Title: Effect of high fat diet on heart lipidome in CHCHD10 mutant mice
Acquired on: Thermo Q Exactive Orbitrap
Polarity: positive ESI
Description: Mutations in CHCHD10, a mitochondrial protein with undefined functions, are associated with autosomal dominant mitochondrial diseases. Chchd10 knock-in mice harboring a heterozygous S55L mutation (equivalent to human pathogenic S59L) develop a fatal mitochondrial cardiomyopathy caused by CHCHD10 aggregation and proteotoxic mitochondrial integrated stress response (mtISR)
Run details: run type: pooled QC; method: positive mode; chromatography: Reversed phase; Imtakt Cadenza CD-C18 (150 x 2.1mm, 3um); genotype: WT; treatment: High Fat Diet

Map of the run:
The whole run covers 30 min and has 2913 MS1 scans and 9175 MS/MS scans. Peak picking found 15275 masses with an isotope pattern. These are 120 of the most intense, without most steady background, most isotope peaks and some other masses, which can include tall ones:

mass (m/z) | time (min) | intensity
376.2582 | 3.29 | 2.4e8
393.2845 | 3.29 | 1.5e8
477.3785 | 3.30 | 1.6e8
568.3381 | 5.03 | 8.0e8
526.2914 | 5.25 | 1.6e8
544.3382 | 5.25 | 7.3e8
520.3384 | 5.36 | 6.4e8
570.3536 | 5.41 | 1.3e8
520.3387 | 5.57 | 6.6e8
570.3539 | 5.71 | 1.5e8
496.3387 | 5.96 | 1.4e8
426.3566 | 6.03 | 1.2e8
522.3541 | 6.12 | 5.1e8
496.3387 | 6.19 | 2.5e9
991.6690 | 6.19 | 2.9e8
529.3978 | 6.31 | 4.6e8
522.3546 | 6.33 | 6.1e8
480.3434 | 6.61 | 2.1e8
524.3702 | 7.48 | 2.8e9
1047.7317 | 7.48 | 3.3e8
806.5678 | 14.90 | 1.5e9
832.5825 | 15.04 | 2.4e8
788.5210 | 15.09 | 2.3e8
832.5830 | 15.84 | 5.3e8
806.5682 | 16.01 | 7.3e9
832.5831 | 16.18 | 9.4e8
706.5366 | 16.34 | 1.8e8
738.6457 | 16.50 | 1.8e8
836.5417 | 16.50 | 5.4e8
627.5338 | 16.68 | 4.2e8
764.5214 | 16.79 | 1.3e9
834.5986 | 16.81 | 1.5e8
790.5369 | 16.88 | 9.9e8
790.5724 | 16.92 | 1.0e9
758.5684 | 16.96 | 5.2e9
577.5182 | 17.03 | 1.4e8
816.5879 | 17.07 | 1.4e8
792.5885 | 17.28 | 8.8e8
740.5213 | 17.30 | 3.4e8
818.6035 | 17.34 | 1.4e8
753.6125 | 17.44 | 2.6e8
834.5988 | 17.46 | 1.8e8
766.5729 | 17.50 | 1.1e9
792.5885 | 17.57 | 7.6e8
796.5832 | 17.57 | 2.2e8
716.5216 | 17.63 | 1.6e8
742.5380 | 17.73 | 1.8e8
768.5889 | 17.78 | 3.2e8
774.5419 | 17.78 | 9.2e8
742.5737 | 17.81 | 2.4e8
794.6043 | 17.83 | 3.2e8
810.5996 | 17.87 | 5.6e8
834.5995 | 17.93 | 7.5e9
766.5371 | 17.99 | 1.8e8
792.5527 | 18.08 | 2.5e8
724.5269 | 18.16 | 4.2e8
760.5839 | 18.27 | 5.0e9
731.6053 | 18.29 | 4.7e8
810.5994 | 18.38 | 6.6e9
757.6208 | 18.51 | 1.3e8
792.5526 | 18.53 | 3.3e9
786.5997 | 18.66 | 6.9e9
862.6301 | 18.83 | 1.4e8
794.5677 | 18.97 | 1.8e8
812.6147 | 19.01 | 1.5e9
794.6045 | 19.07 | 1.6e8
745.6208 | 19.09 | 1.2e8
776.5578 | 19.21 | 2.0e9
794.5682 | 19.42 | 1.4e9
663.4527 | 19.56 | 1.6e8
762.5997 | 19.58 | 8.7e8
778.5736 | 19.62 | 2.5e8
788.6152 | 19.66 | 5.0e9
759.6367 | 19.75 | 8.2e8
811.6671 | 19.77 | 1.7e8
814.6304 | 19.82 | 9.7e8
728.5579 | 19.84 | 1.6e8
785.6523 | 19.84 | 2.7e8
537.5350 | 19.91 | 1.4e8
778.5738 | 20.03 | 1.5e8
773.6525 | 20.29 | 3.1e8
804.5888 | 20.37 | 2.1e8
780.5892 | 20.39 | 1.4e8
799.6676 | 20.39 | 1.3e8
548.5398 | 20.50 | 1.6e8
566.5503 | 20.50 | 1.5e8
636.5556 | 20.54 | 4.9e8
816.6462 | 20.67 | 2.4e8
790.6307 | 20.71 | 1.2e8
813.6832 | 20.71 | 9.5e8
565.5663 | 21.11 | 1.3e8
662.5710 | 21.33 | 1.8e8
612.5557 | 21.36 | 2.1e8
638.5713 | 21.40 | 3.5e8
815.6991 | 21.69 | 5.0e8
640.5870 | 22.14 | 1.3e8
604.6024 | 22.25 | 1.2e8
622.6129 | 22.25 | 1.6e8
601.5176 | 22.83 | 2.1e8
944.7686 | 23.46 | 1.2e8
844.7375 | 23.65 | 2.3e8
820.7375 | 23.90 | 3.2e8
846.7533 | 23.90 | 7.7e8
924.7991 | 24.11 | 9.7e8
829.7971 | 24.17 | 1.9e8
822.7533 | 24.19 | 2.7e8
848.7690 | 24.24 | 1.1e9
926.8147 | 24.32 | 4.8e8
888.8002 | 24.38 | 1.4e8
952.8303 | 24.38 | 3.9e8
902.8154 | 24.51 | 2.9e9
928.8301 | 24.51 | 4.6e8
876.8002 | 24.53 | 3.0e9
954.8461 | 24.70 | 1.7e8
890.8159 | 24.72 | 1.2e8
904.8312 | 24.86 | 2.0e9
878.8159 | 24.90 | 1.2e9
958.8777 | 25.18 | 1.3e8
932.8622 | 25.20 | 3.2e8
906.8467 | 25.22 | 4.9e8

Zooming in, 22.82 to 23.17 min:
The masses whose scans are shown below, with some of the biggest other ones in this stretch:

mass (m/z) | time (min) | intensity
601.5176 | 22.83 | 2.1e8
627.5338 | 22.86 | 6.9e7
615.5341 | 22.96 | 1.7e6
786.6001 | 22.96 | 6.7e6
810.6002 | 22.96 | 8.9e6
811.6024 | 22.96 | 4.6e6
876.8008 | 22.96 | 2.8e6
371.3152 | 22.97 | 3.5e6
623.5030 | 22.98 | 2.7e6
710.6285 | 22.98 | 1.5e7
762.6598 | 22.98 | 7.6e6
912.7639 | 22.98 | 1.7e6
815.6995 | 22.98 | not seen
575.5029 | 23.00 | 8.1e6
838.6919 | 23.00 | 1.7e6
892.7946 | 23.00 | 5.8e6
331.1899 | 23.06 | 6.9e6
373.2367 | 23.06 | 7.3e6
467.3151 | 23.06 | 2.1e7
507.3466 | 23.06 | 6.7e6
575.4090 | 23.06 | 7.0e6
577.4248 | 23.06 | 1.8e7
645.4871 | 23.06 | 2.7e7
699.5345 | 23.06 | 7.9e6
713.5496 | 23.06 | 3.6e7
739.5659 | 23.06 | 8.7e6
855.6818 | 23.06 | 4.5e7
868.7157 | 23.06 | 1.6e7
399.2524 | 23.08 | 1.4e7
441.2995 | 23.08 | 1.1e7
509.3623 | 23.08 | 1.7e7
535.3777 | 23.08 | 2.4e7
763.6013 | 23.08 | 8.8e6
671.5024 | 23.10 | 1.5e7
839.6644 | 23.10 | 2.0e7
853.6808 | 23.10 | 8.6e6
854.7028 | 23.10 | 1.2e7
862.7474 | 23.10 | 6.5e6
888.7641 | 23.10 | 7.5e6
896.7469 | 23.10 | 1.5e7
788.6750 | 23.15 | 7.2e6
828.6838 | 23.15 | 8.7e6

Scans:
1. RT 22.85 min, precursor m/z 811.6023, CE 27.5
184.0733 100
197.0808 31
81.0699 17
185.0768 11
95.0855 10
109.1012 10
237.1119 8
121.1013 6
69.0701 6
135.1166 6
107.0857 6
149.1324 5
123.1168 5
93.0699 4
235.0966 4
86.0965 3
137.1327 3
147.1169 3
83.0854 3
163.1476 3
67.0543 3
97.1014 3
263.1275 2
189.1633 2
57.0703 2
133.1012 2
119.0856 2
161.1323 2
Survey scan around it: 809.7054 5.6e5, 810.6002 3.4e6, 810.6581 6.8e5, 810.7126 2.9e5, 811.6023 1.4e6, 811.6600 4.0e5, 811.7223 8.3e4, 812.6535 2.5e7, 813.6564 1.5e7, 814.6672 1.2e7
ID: Lipid PC 38:4 (C46H84NO8P, [M+H]+); chains and positions are not fixed. What was isolated is the M+1 isotope of that ion.

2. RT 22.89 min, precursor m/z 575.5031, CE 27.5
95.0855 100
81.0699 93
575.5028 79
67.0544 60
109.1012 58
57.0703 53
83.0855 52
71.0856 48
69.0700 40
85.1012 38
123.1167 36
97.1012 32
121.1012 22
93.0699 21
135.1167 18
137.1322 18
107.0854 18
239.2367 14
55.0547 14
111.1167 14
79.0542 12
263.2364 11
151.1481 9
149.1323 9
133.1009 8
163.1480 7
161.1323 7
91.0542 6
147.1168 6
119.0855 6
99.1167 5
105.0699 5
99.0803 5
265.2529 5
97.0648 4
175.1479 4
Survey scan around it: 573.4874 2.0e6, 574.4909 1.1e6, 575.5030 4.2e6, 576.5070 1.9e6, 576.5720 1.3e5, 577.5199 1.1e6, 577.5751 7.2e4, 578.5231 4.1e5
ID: Composition C37H67O4+; not identified further. Likely class: Glycerolipids.
Peak assignments:
- 575.5028 = C37H67O4+ (precursor)
- 265.2529 = C18H33O+
- 263.2364 = C18H31O+
- 239.2367 = C16H31O+
- 175.1479 = C13H19+
- 163.1480 = C12H19+
- 161.1323 = C12H17+
- 151.1481 = C11H19+
- 149.1323 = C11H17+
- 147.1168 = C11H15+
- 137.1322 = C10H17+
- 135.1167 = C10H15+
- 133.1009 = C10H13+
- 123.1167 = C9H15+
- 121.1012 = C9H13+
- 119.0855 = C9H11+
- 111.1167 = C8H15+
- 109.1012 = C8H13+
- 107.0854 = C8H11+
- 105.0699 = C8H9+
- 99.1167 = C7H15+
- 99.0803 = C6H11O+
- 97.1012 = C7H13+
- 97.0648 = C6H9O+
- 95.0855 = C7H11+
- 93.0699 = C7H9+
- 91.0542 = C7H7+
- 85.1012 = C6H13+
- 83.0855 = C6H11+
- 81.0699 = C6H9+
- 79.0542 = C6H7+
- 71.0856 = C5H11+
- 69.0700 = C5H9+
- 67.0544 = C5H7+
- 57.0703 = C4H9+
- 55.0547 = C4H7+

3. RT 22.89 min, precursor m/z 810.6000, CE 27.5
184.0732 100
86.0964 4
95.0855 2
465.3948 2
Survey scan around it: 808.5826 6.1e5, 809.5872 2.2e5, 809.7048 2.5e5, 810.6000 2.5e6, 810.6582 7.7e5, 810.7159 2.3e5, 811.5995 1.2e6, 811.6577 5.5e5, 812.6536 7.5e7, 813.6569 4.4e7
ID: phosphatidylcholine; PC 38:4; C46H84NO8P; [M+H]+.

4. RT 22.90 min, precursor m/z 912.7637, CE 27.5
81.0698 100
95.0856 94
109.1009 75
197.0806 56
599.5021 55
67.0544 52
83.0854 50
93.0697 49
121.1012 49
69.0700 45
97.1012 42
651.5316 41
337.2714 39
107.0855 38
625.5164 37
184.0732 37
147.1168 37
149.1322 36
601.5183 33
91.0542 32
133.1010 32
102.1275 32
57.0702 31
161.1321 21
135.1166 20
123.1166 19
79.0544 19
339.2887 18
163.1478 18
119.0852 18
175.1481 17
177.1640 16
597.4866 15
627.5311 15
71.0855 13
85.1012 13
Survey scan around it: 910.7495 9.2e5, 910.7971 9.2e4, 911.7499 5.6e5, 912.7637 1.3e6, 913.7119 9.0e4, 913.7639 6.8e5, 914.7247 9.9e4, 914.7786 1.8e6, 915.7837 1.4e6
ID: Low-mass fragments fit 163.1478 C12H19+, 161.1321 C12H17+, 149.1322 C11H17+, 147.1168 C11H15+, 135.1166 C10H15+, 133.1010 C10H13+, 123.1166 C9H15+, 121.1012 C9H13+, 119.0852 C9H11+, 109.1009 C8H13+, 107.0855 C8H11+, 102.1275 C6H16N+, 97.1012 C7H13+, 95.0856 C7H11+, 93.0697 C7H9+, 91.0542 C7H7+, 85.1012 C6H13+, 83.0854 C6H11+, 81.0698 C6H9+, 79.0544 C6H7+, 71.0855 C5H11+, 69.0700 C5H9+, 67.0544 C5H7+, 57.0702 C4H9+. Commonly read as 91.0542 (benzyl or tropylium), though other structures fit.

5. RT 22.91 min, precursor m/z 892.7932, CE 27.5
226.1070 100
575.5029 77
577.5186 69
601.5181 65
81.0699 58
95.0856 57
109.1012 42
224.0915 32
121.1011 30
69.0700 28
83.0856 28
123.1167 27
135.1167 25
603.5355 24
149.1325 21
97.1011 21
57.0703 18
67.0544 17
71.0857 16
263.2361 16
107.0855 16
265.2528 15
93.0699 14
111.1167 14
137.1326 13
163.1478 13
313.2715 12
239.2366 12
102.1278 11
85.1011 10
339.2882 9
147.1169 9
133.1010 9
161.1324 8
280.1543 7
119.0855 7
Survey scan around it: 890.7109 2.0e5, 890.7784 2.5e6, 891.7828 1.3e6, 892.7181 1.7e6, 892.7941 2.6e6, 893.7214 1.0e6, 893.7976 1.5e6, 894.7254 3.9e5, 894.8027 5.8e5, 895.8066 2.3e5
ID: Composition C55H106NO7+; not identified further.
Peak assignments:
- 603.5355 = C39H71O4+
- 577.5186 = C37H69O4+
- 575.5029 = C37H67O4+
- 339.2882 = C21H39O3+
- 280.1543 = C15H22NO4+
- 265.2528 = C18H33O+
- 263.2361 = C18H31O+
- 239.2366 = C16H31O+
- 226.1070 = C11H16NO4+
- 224.0915 = C11H14NO4+
- 163.1478 = C12H19+
- 161.1324 = C12H17+
- 149.1325 = C11H17+
- 147.1169 = C11H15+
- 137.1326 = C10H17+
- 135.1167 = C10H15+
- 133.1010 = C10H13+
- 123.1167 = C9H15+
- 121.1011 = C9H13+
- 119.0855 = C9H11+
- 111.1167 = C8H15+
- 109.1012 = C8H13+
- 107.0855 = C8H11+
- 97.1011 = C7H13+
- 95.0856 = C7H11+
- 93.0699 = C7H9+
- 85.1011 = C6H13+
- 83.0856 = C6H11+
- 81.0699 = C6H9+
- 71.0857 = C5H11+
- 69.0700 = C5H9+
- 67.0544 = C5H7+
- 57.0703 = C4H9+

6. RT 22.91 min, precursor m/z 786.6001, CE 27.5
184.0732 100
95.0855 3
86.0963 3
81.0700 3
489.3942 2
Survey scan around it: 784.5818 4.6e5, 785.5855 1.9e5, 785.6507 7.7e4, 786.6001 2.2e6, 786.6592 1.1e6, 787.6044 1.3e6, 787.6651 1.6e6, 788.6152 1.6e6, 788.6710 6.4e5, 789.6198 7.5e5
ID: Lipid: PC 36:2 (C44H84NO8P, [M+H]+).

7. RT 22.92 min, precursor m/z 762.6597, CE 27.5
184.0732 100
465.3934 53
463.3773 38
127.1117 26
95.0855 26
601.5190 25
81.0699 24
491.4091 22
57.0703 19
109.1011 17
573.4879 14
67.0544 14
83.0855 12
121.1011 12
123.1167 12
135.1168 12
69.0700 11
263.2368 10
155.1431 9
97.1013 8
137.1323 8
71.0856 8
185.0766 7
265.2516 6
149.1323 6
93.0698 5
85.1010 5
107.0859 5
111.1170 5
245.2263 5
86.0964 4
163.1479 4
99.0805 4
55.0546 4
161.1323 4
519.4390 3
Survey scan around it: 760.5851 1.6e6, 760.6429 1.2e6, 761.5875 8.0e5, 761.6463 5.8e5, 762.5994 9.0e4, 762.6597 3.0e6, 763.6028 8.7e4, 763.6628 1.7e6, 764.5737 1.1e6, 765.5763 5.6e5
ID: triacylglycerol; TG 44:3; C47H84O6; [M+NH4]+.
Peak assignments:
- 601.5190 = C39H69O4+
- 573.4879 = C37H65O4+
- 491.4091 = C31H55O4+
- 465.3934 = C29H53O4+
- 463.3773 = C29H51O4+
- 265.2516 = C18H33O+
- 263.2368 = C18H31O+
- 245.2263 = C18H29+
- 163.1479 = C12H19+
- 155.1431 = C10H19O+
- 149.1323 = C11H17+
- 137.1323 = C10H17+
- 135.1168 = C10H15+
- 127.1117 = C8H15O+
- 123.1167 = C9H15+
- 121.1011 = C9H13+
- 111.1170 = C8H15+
- 109.1011 = C8H13+
- 107.0859 = C8H11+
- 97.1013 = C7H13+
- 95.0855 = C7H11+
- 93.0698 = C7H9+
- 85.1010 = C6H13+
- 83.0855 = C6H11+
- 81.0699 = C6H9+
- 71.0856 = C5H11+
- 69.0700 = C5H9+
- 67.0544 = C5H7+
- 57.0703 = C4H9+

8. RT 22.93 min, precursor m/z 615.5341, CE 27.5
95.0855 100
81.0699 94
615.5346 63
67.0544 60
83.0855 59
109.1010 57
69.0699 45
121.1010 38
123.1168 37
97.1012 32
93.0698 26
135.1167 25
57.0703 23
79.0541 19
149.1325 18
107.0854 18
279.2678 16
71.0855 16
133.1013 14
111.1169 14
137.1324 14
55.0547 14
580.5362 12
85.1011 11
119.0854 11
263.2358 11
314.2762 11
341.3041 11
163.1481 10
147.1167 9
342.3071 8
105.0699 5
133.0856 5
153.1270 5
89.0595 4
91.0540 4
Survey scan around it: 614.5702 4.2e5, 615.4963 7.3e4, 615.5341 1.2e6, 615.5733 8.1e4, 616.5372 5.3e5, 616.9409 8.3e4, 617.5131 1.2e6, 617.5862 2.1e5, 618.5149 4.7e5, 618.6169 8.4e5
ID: Tentative composition C40H71O4+.
Peak assignments:
- 615.5346 = C40H71O4+ (precursor)
- 341.3041 = C21H41O3+
- 279.2678 = C19H35O+
- 263.2358 = C18H31O+
- 163.1481 = C12H19+
- 153.1270 = C10H17O+
- 149.1325 = C11H17+
- 147.1167 = C11H15+
- 137.1324 = C10H17+
- 135.1167 = C10H15+
- 133.1013 = C10H13+
- 123.1168 = C9H15+
- 121.1010 = C9H13+
- 119.0854 = C9H11+
- 111.1169 = C8H15+
- 109.1010 = C8H13+
- 107.0854 = C8H11+
- 105.0699 = C8H9+
- 97.1012 = C7H13+
- 95.0855 = C7H11+
- 93.0698 = C7H9+
- 91.0540 = C7H7+
- 85.1011 = C6H13+
- 83.0855 = C6H11+
- 81.0699 = C6H9+
- 79.0541 = C6H7+
- 71.0855 = C5H11+
- 69.0699 = C5H9+
- 67.0544 = C5H7+
- 57.0703 = C4H9+
- 55.0547 = C4H7+

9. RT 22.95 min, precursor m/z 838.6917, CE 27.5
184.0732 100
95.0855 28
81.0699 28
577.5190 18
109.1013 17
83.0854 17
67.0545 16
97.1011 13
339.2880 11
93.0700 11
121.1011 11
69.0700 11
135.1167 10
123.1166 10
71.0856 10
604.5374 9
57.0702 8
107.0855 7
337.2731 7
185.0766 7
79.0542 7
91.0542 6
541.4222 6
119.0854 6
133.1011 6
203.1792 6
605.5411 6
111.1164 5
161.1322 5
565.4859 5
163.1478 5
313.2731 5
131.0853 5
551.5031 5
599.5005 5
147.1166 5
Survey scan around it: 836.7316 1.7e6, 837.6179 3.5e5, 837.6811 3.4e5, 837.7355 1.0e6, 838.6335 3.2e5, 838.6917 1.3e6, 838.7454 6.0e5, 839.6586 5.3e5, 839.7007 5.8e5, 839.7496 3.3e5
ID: Low-mass fragments fit 163.1478 C12H19+, 161.1322 C12H17+, 135.1167 C10H15+, 133.1011 C10H13+, 123.1166 C9H15+, 121.1011 C9H13+, 119.0854 C9H11+, 111.1164 C8H15+, 109.1013 C8H13+, 107.0855 C8H11+, 97.1011 C7H13+, 95.0855 C7H11+, 93.0700 C7H9+, 91.0542 C7H7+, 83.0854 C6H11+, 81.0699 C6H9+, 79.0542 C6H7+, 71.0856 C5H11+, 69.0700 C5H9+, 67.0545 C5H7+, 57.0702 C4H9+.

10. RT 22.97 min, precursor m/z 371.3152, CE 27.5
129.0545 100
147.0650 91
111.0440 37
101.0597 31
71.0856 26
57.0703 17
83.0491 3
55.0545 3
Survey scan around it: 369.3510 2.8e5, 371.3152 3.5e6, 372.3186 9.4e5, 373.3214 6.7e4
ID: Level 2: Di(2-ethylhexyl) adipate | C22H42O4 | [M+H]+ | CCCCC(CC)COC(=O)CCCCC(=O)OCC(CC)CCCC.
Peak assignments:
- 147.0650 = C6H11O4+
- 129.0545 = C6H9O3+
- 111.0440 = C6H7O2+
- 101.0597 = C5H9O2+
- 71.0856 = C5H11+
- 57.0703 = C4H9+
- 55.0545 = C4H7+

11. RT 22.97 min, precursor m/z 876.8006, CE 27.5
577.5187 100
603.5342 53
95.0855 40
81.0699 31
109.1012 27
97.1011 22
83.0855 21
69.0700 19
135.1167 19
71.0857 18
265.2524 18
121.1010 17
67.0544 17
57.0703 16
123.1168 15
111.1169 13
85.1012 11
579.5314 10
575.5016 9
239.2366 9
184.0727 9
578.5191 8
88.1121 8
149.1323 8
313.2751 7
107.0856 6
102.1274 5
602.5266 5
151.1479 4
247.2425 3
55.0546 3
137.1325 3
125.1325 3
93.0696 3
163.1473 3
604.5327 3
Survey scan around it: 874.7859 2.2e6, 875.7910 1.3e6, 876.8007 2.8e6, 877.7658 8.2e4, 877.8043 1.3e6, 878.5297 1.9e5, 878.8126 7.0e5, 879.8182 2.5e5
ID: Lipid: TG 52:2 (C55H102O6, [M+NH4]+).
Peak assignments:
- 603.5342 = C39H71O4+
- 577.5187 = C37H69O4+
- 575.5016 = C37H67O4+
- 265.2524 = C18H33O+
- 239.2366 = C16H31O+
- 149.1323 = C11H17+
- 135.1167 = C10H15+
- 123.1168 = C9H15+
- 121.1010 = C9H13+
- 111.1169 = C8H15+
- 109.1012 = C8H13+
- 107.0856 = C8H11+
- 102.1274 = C6H16N+
- 97.1011 = C7H13+
- 95.0855 = C7H11+
- 88.1121 = C5H14N+
- 85.1012 = C6H13+
- 83.0855 = C6H11+
- 81.0699 = C6H9+
- 71.0857 = C5H11+
- 69.0700 = C5H9+
- 67.0544 = C5H7+
- 57.0703 = C4H9+

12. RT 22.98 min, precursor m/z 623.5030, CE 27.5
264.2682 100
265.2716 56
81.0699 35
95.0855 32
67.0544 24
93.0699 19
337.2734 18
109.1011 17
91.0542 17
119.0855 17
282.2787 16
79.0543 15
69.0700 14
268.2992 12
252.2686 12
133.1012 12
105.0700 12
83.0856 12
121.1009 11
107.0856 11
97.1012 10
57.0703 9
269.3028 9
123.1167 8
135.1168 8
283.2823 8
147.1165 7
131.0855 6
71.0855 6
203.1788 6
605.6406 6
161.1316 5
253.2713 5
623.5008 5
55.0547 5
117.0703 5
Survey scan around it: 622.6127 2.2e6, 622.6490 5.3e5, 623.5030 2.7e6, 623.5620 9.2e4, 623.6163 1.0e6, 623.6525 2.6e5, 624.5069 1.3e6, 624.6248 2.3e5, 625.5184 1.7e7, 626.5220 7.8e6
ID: Low-mass fragments fit 147.1165 C11H15+, 135.1168 C10H15+, 133.1012 C10H13+, 131.0855 C10H11+, 123.1167 C9H15+, 121.1009 C9H13+, 119.0855 C9H11+, 109.1011 C8H13+, 107.0856 C8H11+, 105.0700 C8H9+, 97.1012 C7H13+, 95.0855 C7H11+, 93.0699 C7H9+, 91.0542 C7H7+, 83.0856 C6H11+, 81.0699 C6H9+, 79.0543 C6H7+, 71.0855 C5H11+, 69.0700 C5H9+, 67.0544 C5H7+, 57.0703 C4H9+, 55.0547 C4H7+. Commonly read as 91.0542 (benzyl or tropylium), though other structures fit.

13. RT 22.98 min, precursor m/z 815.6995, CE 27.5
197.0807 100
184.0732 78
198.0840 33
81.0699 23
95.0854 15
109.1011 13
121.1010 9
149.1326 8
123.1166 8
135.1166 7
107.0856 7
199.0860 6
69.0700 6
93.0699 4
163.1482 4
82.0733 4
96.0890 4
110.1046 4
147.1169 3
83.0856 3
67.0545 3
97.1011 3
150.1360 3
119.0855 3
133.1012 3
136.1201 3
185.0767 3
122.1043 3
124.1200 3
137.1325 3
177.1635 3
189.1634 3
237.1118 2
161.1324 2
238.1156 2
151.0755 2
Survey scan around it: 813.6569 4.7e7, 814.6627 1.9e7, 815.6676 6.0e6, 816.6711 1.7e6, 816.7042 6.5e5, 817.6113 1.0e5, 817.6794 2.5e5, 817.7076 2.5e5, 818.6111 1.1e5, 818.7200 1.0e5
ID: Level 3: SM 42:1;O2 | C47H95N2O6P | [M+H]+. Sum composition; the individual chains are not resolved.
Peak assignments:
- 163.1482 = C12H19+
- 149.1326 = C11H17+
- 135.1166 = C10H15+
- 123.1166 = C9H15+
- 121.1010 = C9H13+
- 109.1011 = C8H13+
- 107.0856 = C8H11+
- 95.0854 = C7H11+
- 93.0699 = C7H9+
- 81.0699 = C6H9+
- 69.0700 = C5H9+

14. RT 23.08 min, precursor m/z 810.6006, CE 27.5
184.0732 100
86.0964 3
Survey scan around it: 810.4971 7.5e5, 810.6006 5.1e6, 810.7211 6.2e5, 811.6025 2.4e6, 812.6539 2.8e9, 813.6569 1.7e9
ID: Ion C46H85NO8P+, likely [M+H]+ of C46H84NO8P; structure open.

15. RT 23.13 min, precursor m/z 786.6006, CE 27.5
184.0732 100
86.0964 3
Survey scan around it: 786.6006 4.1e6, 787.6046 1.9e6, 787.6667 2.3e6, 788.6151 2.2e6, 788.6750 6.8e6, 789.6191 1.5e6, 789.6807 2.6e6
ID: Composition C44H85NO8P+; not identified further.

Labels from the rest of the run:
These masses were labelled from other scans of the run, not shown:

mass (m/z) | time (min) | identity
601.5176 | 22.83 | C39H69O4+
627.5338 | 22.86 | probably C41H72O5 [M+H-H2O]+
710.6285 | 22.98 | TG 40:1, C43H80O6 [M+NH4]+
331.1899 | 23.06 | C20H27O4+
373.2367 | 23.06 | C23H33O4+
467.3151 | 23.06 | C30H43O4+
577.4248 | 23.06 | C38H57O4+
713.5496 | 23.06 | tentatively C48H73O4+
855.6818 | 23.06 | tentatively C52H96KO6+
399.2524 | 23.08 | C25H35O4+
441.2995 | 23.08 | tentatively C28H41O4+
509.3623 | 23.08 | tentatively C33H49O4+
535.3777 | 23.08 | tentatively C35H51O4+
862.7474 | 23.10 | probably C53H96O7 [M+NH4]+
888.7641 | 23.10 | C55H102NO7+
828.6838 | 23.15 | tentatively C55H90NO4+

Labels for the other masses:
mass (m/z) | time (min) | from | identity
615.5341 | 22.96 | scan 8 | tentatively C40H71O4+
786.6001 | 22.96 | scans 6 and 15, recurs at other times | PC 36:2, C44H84NO8P [M+H]+ (perhaps background, or a peak's tail)
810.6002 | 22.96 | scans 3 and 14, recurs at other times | PC 38:4, C46H84NO8P [M+H]+ (perhaps background, or a peak's tail)
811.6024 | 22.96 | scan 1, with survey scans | probably an isotope peak of 810.6002
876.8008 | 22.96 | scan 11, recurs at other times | TG 52:2, C55H102O6 [M+NH4]+ (perhaps background, or a peak's tail)
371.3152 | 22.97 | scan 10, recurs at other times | putatively Di(2-ethylhexyl) adipate, C22H42O4 [M+H]+, usually a lab contaminant (perhaps background, or a peak's tail)
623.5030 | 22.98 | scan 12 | unassigned
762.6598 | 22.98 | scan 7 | TG 44:3, C47H84O6 [M+NH4]+
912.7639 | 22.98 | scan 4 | unassigned
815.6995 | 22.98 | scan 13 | SM 42:1;O2, C47H95N2O6P [M+H]+ (not in the survey scan, so doubtful)
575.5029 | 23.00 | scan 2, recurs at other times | C37H67O4+ (perhaps background, or a peak's tail)
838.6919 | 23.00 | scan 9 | unassigned
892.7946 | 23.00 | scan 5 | C55H106NO7+
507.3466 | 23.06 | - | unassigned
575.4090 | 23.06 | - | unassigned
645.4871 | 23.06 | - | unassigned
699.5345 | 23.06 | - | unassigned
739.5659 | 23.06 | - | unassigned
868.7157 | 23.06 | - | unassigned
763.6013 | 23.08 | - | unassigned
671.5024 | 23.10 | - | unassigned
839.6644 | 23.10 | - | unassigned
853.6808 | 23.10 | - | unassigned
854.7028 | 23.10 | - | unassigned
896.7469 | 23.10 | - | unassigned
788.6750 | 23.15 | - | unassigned